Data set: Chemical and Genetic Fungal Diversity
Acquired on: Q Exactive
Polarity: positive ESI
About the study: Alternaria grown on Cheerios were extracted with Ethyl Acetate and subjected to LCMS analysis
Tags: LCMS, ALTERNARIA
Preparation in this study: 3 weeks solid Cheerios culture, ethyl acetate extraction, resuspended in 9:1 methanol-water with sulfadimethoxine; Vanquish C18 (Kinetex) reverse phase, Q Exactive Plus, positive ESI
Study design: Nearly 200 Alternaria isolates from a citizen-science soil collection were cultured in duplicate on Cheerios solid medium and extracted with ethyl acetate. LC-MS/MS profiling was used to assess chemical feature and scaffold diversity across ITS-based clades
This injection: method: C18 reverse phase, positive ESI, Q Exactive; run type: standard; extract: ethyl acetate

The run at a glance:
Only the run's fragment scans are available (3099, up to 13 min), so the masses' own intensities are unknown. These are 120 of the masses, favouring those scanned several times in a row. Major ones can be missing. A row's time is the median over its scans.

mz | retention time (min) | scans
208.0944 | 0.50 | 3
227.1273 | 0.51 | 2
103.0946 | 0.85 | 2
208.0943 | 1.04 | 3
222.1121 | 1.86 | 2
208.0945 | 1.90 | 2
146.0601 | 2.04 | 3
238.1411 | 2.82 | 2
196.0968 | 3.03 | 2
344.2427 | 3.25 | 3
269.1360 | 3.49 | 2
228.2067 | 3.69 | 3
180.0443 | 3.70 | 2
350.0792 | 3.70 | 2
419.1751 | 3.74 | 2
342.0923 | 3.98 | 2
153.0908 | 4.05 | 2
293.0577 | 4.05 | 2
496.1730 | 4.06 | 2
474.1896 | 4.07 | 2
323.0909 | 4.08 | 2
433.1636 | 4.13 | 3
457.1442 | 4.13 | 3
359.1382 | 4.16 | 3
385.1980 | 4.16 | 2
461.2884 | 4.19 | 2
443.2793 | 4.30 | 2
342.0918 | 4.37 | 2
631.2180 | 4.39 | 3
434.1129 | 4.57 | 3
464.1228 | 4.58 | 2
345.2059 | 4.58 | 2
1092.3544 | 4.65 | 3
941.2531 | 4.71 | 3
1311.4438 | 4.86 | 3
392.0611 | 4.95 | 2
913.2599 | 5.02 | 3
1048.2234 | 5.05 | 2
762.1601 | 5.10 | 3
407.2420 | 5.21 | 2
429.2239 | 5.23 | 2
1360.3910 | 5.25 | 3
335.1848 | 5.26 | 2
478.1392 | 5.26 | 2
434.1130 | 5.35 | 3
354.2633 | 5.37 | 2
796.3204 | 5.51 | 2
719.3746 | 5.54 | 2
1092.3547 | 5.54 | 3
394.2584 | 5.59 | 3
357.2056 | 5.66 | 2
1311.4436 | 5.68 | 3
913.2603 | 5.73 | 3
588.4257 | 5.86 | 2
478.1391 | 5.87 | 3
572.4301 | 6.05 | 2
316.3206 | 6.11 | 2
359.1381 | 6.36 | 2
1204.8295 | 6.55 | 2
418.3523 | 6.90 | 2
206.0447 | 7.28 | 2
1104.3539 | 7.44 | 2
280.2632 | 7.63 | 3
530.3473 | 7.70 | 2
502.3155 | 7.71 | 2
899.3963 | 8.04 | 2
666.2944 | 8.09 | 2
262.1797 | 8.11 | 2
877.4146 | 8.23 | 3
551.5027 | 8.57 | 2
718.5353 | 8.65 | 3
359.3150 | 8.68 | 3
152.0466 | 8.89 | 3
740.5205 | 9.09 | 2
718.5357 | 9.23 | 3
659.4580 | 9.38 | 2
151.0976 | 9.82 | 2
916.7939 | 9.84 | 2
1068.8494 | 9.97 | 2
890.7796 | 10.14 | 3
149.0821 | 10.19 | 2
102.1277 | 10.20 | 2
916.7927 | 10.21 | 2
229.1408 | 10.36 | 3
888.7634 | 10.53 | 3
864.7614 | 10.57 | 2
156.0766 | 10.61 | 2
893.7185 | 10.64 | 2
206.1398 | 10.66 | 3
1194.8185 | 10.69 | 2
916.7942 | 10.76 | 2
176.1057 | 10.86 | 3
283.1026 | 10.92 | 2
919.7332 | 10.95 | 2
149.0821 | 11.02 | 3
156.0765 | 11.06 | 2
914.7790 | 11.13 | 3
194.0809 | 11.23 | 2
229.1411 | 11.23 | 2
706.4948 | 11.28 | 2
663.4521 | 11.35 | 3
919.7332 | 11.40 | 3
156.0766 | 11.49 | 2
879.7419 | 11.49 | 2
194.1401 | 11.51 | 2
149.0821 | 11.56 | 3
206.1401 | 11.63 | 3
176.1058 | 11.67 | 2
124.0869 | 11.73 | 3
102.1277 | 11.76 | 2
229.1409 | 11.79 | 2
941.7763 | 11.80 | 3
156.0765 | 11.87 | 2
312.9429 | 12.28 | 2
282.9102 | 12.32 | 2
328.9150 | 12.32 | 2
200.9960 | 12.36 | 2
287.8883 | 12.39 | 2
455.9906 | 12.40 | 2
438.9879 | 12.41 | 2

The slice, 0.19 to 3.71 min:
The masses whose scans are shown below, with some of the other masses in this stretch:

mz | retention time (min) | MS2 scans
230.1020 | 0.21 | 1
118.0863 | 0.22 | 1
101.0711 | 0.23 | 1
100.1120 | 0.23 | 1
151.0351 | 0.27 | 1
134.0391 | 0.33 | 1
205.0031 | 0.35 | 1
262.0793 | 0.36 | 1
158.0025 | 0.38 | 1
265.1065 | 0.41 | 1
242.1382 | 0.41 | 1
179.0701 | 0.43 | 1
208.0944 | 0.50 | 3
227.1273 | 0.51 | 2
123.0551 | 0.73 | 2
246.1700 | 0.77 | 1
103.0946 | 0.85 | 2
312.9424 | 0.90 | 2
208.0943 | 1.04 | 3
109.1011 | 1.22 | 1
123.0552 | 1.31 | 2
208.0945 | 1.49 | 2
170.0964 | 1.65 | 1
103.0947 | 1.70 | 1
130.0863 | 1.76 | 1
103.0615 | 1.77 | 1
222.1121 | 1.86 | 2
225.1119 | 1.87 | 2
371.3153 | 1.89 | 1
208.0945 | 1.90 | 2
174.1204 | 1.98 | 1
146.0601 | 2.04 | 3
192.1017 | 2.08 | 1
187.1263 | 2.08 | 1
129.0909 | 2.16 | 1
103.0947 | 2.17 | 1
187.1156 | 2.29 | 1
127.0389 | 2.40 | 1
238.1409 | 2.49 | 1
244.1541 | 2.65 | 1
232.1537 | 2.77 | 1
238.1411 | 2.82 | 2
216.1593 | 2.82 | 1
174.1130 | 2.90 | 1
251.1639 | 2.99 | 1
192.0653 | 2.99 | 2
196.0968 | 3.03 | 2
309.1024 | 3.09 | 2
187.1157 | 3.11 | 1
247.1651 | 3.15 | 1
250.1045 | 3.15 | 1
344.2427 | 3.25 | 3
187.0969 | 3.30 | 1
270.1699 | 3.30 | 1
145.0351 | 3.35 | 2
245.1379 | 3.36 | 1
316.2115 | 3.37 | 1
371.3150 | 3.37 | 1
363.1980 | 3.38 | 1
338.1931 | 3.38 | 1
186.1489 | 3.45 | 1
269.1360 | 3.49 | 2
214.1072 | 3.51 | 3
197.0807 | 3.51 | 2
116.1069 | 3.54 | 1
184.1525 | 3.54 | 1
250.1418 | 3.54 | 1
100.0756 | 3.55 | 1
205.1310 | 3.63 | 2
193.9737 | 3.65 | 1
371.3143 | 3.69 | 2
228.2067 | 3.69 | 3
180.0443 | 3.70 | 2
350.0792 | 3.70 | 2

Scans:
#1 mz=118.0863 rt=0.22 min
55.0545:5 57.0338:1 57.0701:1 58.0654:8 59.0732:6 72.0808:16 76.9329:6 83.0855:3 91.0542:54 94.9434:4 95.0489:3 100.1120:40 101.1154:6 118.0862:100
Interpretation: The ion is C5H12NO2+.

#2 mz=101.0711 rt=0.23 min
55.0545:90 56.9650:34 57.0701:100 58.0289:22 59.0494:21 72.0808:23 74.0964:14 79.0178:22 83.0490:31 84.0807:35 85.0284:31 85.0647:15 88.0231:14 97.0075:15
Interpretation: Likely formula C4H8N2O ([M+H]+, ion C4H9N2O+).

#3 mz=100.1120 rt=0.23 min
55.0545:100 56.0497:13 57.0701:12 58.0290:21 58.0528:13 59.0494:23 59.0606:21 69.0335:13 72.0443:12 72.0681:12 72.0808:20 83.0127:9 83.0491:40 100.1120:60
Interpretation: Likely formula C6H13N ([M+H]+, ion C6H14N+).

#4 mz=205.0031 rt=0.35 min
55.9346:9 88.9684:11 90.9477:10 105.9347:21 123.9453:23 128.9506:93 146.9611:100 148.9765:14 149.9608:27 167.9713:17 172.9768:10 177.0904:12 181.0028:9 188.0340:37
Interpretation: Reads as inorganic or metal-containing ion.

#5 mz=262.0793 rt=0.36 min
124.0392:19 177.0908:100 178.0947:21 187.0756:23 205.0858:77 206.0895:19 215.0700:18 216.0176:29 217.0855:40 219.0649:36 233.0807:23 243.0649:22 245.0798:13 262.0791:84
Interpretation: Tentative composition C14H13O5+. What was isolated is the M+1 isotope of that ion.

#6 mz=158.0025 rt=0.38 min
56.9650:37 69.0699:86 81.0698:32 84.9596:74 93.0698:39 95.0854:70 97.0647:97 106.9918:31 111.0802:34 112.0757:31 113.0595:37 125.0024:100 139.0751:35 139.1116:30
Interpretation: Unknown.

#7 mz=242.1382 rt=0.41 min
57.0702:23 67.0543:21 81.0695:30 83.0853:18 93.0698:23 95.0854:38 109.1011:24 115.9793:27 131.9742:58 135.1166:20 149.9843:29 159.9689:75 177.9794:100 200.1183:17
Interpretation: The ion is C12H20NO4+. This scan alone may not settle the call. Some main peaks are unassigned, so the spectrum may be mixed.

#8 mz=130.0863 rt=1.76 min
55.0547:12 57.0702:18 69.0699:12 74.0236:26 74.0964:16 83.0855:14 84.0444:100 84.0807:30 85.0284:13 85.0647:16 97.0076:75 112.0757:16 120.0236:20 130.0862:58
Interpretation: The ion is C6H12NO2+.
Fragment ions:
m/z 130.0862 C6H12NO2+ precursor
m/z 112.0757 C6H10NO+ (loss of H2O)
m/z 85.0647 C5H9O+ (loss of CH3NO)
m/z 85.0284 C4H5O2+ (loss of C2H7N)
m/z 84.0807 C5H10N+ (loss of CH2O2)
m/z 84.0444 C4H6NO+ (loss of C2H6O)
m/z 74.0964 C4H12N+ (loss of C2O2)
m/z 74.0236 C2H4NO2+ (loss of C4H8)
m/z 69.0699 C5H9+ (loss of CH3NO2)
m/z 57.0702 C4H9+ (loss of C2H3NO2)
m/z 55.0547 C4H7+ (loss of C2H5NO2)

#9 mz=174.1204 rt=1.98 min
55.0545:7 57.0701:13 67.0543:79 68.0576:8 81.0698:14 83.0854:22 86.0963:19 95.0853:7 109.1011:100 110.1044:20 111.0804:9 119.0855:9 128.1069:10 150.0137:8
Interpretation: Not annotated.

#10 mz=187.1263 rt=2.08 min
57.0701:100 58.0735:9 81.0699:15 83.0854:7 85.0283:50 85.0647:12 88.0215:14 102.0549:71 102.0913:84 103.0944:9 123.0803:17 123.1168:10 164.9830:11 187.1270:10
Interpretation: Tentative composition C9H19N2S+. This spectrum alone may not be enough to confirm it. Some main peaks are unassigned, so the spectrum may be mixed.

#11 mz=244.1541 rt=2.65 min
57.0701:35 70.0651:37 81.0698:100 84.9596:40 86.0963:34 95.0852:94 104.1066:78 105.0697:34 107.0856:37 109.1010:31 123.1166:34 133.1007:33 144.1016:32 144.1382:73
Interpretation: The ion is C12H22NO4+.
Fragment ions:
m/z 144.1382 C8H18NO+
m/z 144.1016 C7H14NO2+
m/z 133.1007 C10H13+
m/z 123.1166 C9H15+
m/z 109.1010 C8H13+
m/z 107.0856 C8H11+
m/z 105.0697 C8H9+
m/z 104.1066 C5H14NO+
m/z 95.0852 C7H11+
m/z 86.0963 C5H12N+
m/z 81.0698 C6H9+
m/z 70.0651 C4H8N+
m/z 57.0701 C4H9+

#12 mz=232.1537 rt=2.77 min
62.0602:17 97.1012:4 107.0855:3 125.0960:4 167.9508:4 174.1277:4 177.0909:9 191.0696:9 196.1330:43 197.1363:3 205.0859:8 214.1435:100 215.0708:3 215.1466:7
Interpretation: The ion is C11H22NO4+.
Fragment ions:
m/z 214.1435 C11H20NO3+ (loss of H2O)
m/z 196.1330 C11H18NO2+ (loss of 2 H2O)
m/z 125.0960 C8H13O+
m/z 97.1012 C7H13+
m/z 62.0602 C2H8NO+

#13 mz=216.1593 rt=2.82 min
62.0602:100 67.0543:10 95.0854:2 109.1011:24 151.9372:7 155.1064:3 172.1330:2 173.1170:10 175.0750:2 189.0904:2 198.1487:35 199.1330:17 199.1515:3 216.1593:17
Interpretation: Likely formula C11H21NO3 ([M+H]+, ion C11H22NO3+). Likely class: Organonitrogen compounds.
Fragment ions:
m/z 216.1593 C11H22NO3+ precursor
m/z 199.1330 C11H19O3+ (loss of NH3)
m/z 198.1487 C11H20NO2+ (loss of H2O)
m/z 173.1170 C9H17O3+ (loss of C2H5N)
m/z 109.1011 C8H13+
m/z 67.0543 C5H7+
m/z 62.0602 C2H8NO+
Ranked candidates for C11H21NO3 [M+H]+:
0.11 O=CCCCCCCCC(=O)NCCO (in silico)
0.07 CC(=O)CCCCCCC(=O)NCCO (in silico)
0.82 something else

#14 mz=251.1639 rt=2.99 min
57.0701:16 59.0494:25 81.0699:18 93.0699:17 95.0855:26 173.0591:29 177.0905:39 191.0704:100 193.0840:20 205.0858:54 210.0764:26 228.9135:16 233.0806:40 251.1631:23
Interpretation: Likely formula C15H22O3 ([M+H]+, ion C15H23O3+).

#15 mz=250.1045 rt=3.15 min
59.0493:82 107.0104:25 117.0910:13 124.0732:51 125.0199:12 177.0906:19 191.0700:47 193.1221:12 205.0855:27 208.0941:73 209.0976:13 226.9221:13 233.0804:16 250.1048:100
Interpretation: Tentative composition C11H17NNaO4+.
Fragment ions:
m/z 250.1048 C11H17NNaO4+ precursor
m/z 208.0941 C9H15NNaO3+ (loss of C2H2O)
m/z 191.0700 C11H11O3+
m/z 177.0906 C11H13O2+
m/z 125.0199 C4H6NaO3+
m/z 124.0732 C5H11NNaO+
m/z 117.0910 C6H13O2+
m/z 107.0104 C4H4NaO2+
m/z 59.0493 C3H7O+

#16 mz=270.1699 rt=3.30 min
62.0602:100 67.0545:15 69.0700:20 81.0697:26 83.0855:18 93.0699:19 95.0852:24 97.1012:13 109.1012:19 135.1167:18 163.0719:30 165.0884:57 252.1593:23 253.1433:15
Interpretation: Tentatively the lipid NAE 12:3;O2 (C14H23NO4, [M+H]+).
Fragment ions:
m/z 253.1433 C14H21O4+ (loss of NH3)
m/z 252.1593 C14H22NO3+ (loss of H2O)
m/z 135.1167 C10H15+
m/z 109.1012 C8H13+
m/z 97.1012 C7H13+
m/z 95.0852 C7H11+
m/z 93.0699 C7H9+
m/z 83.0855 C6H11+
m/z 81.0697 C6H9+
m/z 69.0700 C5H9+
m/z 67.0545 C5H7+
m/z 62.0602 C2H8NO+

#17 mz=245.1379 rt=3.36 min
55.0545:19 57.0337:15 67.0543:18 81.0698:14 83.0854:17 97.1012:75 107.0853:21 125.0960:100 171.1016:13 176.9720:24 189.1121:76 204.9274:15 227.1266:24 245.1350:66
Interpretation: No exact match. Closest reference: Diethyl 2-methyl-3-oxosuccinate, CCOC(=O)C(=O)C(C)C(=O)OCC ([M+H]+ 203.0914), shifted by +42.0470 (+C3H6). Ion C12H21O5+, neutral C12H20O5. The scaffold is a hypothesis.
Fragment ions:
m/z 189.1121 C9H17O4+ (loss of C3H4O)
m/z 171.1016 C9H15O3+ (loss of C3H6O2)
m/z 125.0960 C8H13O+
m/z 107.0853 C8H11+
m/z 97.1012 C7H13+
m/z 83.0854 C6H11+
m/z 81.0698 C6H9+
m/z 67.0543 C5H7+
m/z 57.0337 C3H5O+
m/z 55.0545 C4H7+

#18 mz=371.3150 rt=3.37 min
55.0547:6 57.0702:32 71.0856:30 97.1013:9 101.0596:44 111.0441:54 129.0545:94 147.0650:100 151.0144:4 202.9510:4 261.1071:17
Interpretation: Level 2: Di(2-ethylhexyl) adipate | C22H42O4 | [M+H]+ | CCCCC(CC)COC(=O)CCCCC(=O)OCC(CC)CCCC. (Lipids and lipid-like molecules / Fatty Acyls).
Fragment ions:
m/z 147.0650 C6H11O4+
m/z 129.0545 C6H9O3+
m/z 111.0441 C6H7O2+
m/z 101.0596 C5H9O2+
m/z 71.0856 C5H11+
m/z 57.0702 C4H9+ (*CCCC)
m/z 55.0547 C4H7+

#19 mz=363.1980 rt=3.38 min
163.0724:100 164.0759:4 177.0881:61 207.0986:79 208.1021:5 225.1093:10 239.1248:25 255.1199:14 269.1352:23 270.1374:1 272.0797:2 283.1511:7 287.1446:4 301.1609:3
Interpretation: Likely formula C13H26N6O6 ([M+H]+, ion C13H27N6O6+). Likely class: Organonitrogen compounds.
Fragment ions:
m/z 283.1511 C11H19N6O3+
m/z 269.1352 C10H17N6O3+
m/z 177.0881 C7H9N6+
m/z 163.0724 C6H7N6+
Ranked candidates for C13H26N6O6 [M+H]+:
0.46 COCN(CO)c1nc(N(CO)COC)nc(N(COC)COC)n1
0.23 COCN(COC)c1nc(N(CO)CO)nc(N(COC)COC)n1
0.31 something else

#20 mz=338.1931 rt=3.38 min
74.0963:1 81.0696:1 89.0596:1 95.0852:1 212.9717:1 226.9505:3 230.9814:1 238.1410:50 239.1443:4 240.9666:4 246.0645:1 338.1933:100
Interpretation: Tentative composition C16H29NNaO5+.
Fragment ions:
m/z 338.1933 C16H29NNaO5+ precursor
m/z 238.1410 C11H21NNaO3+

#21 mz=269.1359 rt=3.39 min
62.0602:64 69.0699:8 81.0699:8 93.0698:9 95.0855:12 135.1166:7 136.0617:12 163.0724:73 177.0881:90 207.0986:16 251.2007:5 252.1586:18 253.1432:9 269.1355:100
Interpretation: The ion is C12H22NaO5+. Another ion of the same compound would help confirm this.
Fragment ions:
m/z 269.1355 C12H22NaO5+ precursor
m/z 207.0986 C10H16NaO3+ (loss of C2H6O2)
m/z 177.0881 C9H14NaO2+ (loss of C3H8O3)
m/z 163.0724 C8H12NaO2+
m/z 135.1166 C10H15+
m/z 95.0855 C7H11+
m/z 93.0698 C7H9+
m/z 81.0699 C6H9+
m/z 69.0699 C5H9+

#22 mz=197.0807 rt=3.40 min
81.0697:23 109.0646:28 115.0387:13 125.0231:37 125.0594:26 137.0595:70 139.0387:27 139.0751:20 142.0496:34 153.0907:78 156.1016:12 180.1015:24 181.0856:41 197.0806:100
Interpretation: The ion is C10H13O4+.
Fragment ions:
m/z 197.0806 C10H13O4+ precursor
m/z 153.0907 C9H13O2+ (loss of CO2)
m/z 139.0751 C8H11O2+ (loss of C2H2O2)
m/z 139.0387 C7H7O3+ (loss of C3H6O)
m/z 137.0595 C8H9O2+ (loss of C2H4O2)
m/z 125.0594 C7H9O2+ (loss of C3H4O2)
m/z 125.0231 C6H5O3+ (loss of C4H8O)
m/z 115.0387 C5H7O3+ (loss of C5H6O)
m/z 109.0646 C7H9O+ (loss of C3H4O3)
m/z 81.0697 C6H9+

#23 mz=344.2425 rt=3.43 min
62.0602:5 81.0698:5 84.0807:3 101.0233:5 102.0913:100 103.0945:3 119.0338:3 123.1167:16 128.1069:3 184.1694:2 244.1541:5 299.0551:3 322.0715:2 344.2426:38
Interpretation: Likely formula C18H33NO5 ([M+H]+, ion C18H34NO5+). Likely class: Fatty Acyls.
Fragment ions:
m/z 344.2426 C18H34NO5+ precursor
m/z 244.1541 C12H22NO4+
m/z 123.1167 C9H15+
m/z 102.0913 C5H12NO+
m/z 101.0233 C4H5O3+
m/z 81.0698 C6H9+
m/z 62.0602 C2H8NO+
Ranked candidates for C18H33NO5 [M+H]+:
0.07 CCCOC(=O)CCC(=O)OC1CC(C)(C)N(CCO)C(C)(C)C1 (in silico)
0.04 CC(C)OC(=O)CCC(=O)OC1CC(C)(C)N(CCO)C(C)(C)C1 (in silico)
0.89 something else

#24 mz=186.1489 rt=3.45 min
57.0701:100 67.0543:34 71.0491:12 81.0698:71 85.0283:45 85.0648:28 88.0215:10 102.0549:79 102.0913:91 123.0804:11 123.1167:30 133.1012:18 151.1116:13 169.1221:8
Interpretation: The ion is C10H20NO2+.
Fragment ions:
m/z 169.1221 C10H17O2+ (loss of NH3)
m/z 151.1116 C10H15O+ (loss of H2O + NH3)
m/z 133.1012 C10H13+ (loss of 2 H2O + NH3)
m/z 123.1167 C9H15+ (loss of CH5NO2)
m/z 123.0804 C8H11O+
m/z 85.0648 C5H9O+
m/z 85.0283 C4H5O2+
m/z 81.0698 C6H9+
m/z 71.0491 C4H7O+
m/z 67.0543 C5H7+
m/z 57.0701 C4H9+

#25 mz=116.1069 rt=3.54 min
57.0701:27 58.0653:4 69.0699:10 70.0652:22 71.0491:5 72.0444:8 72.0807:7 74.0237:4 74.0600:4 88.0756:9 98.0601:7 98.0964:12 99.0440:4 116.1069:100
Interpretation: The ion is C6H14NO+.
Fragment ions:
m/z 116.1069 C6H14NO+ precursor
m/z 98.0964 C6H12N+ (loss of H2O)
m/z 88.0756 C4H10NO+ (loss of C2H4)
m/z 74.0600 C3H8NO+ (loss of C3H6)
m/z 72.0807 C4H10N+ (loss of C2H4O)
m/z 72.0444 C3H6NO+ (loss of C3H8)
m/z 71.0491 C4H7O+ (loss of C2H7N)
m/z 70.0652 C4H8N+ (loss of C2H6O)
m/z 69.0699 C5H9+ (loss of CH5NO)
m/z 58.0653 C3H8N+ (loss of C3H6O)
m/z 57.0701 C4H9+ (loss of C2H5NO)

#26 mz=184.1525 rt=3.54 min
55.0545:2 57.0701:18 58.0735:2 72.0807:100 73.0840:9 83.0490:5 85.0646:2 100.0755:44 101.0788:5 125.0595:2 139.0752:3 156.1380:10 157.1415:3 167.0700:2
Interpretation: The ion is C10H19N2O+. What was isolated is the M+1 isotope of that ion.

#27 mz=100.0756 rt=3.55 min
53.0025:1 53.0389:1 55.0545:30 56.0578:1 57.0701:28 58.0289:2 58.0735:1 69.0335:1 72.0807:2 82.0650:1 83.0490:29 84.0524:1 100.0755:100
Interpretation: The ion is C5H10NO+.
Fragment ions:
m/z 100.0755 C5H10NO+ precursor
m/z 83.0490 C5H7O+ (loss of NH3)
m/z 72.0807 C4H10N+ (loss of CO)
m/z 69.0335 C4H5O+ (loss of CH5N)
m/z 58.0289 C2H4NO+ (loss of C3H6)
m/z 57.0701 C4H9+ (loss of HNCO)
m/z 55.0545 C4H7+ (loss of CH3NO)

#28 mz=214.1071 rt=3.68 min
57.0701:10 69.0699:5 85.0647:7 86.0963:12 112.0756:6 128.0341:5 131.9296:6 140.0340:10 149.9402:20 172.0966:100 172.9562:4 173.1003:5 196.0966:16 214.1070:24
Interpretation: The ion is C10H16NO4+.
Fragment ions:
m/z 214.1070 C10H16NO4+ precursor
m/z 196.0966 C10H14NO3+ (loss of H2O)
m/z 172.0966 C8H14NO3+ (loss of C2H2O)
m/z 140.0340 C6H6NO3+ (loss of C4H10O)
m/z 128.0341 C5H6NO3+ (loss of C5H10O)
m/z 112.0756 C6H10NO+
m/z 86.0963 C5H12N+
m/z 85.0647 C5H9O+
m/z 69.0699 C5H9+
m/z 57.0701 C4H9+

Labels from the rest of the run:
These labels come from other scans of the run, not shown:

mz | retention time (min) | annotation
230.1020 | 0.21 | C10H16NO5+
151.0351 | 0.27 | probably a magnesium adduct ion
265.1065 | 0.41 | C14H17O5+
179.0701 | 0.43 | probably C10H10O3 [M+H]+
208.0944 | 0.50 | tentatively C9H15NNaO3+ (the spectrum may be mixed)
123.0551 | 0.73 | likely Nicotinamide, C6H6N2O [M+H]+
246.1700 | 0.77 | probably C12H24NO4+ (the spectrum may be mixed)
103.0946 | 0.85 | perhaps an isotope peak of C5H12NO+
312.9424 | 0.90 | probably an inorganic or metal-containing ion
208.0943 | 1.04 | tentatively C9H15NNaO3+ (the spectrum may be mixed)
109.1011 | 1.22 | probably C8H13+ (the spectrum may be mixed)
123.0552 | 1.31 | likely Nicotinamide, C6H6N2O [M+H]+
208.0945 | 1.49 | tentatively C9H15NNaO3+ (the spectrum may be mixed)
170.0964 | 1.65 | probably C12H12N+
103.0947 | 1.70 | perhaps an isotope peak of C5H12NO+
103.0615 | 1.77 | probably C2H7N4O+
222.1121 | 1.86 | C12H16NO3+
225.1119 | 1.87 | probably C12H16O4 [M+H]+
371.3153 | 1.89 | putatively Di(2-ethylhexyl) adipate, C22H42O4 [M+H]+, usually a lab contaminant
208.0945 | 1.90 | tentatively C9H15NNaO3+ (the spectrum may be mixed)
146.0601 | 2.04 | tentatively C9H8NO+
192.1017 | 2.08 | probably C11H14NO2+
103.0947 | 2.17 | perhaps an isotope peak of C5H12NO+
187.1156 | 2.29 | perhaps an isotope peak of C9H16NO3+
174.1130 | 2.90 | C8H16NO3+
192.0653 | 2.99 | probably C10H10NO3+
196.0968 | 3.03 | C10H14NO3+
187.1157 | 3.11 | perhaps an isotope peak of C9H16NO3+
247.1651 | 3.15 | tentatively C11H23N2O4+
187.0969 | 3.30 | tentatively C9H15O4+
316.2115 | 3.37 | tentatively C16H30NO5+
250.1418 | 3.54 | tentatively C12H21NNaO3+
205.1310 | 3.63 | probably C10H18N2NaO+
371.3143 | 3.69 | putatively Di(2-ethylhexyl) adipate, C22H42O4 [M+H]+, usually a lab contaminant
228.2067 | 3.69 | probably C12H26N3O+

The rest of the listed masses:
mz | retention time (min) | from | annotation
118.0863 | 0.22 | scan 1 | probably C5H12NO2+
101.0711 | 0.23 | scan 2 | probably C4H8N2O [M+H]+
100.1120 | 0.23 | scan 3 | probably C6H13N [M+H]+
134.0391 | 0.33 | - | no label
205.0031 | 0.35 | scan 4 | probably an inorganic or metal-containing ion
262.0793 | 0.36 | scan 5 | perhaps an isotope peak of C14H13O5+
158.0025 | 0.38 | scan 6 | no label
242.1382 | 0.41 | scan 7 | probably C12H20NO4+ (the spectrum may be mixed)
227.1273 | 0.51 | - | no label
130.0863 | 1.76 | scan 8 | C6H12NO2+
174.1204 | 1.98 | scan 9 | no label
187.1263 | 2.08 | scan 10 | tentatively C9H19N2S+ (the spectrum may be mixed)
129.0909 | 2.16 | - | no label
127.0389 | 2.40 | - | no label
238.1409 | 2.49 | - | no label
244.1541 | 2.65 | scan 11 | C12H22NO4+
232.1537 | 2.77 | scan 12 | C11H22NO4+
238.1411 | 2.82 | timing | probably [M+Na]+ of the molecule that gives 216.1593 (C11H21NO3)
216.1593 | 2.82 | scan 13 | probably C11H21NO3 [M+H]+
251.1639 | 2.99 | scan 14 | probably C15H22O3 [M+H]+
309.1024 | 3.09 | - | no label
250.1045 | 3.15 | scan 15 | tentatively C11H17NNaO4+
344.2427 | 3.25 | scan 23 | probably C18H33NO5 [M+H]+
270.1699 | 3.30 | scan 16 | tentatively NAE 12:3;O2, C14H23NO4 [M+H]+
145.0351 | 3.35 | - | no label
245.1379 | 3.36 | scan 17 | probably C12H20O5 [M+H]+
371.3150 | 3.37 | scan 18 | putatively Di(2-ethylhexyl) adipate, C22H42O4 [M+H]+, usually a lab contaminant
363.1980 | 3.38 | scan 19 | probably C13H26N6O6 [M+H]+
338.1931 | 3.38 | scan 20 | tentatively C16H29NNaO5+
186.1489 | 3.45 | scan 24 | C10H20NO2+
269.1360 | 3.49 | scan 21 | probably C12H22NaO5+
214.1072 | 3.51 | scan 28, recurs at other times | C10H16NO4+ (perhaps background, or a peak's tail)
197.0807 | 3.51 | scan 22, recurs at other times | C10H13O4+ (perhaps background, or a peak's tail)
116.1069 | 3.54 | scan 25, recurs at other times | C6H14NO+ (perhaps background, or a peak's tail)
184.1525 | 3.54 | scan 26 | perhaps an isotope peak of C10H19N2O+
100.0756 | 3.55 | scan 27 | C5H10NO+
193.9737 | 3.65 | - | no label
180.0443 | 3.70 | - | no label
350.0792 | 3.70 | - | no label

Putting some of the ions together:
- At 2.82 min, 2 masses probably come from one molecule, C11H21NO3: 216.1593 [M+H]+ and 238.1411 [M+Na]+.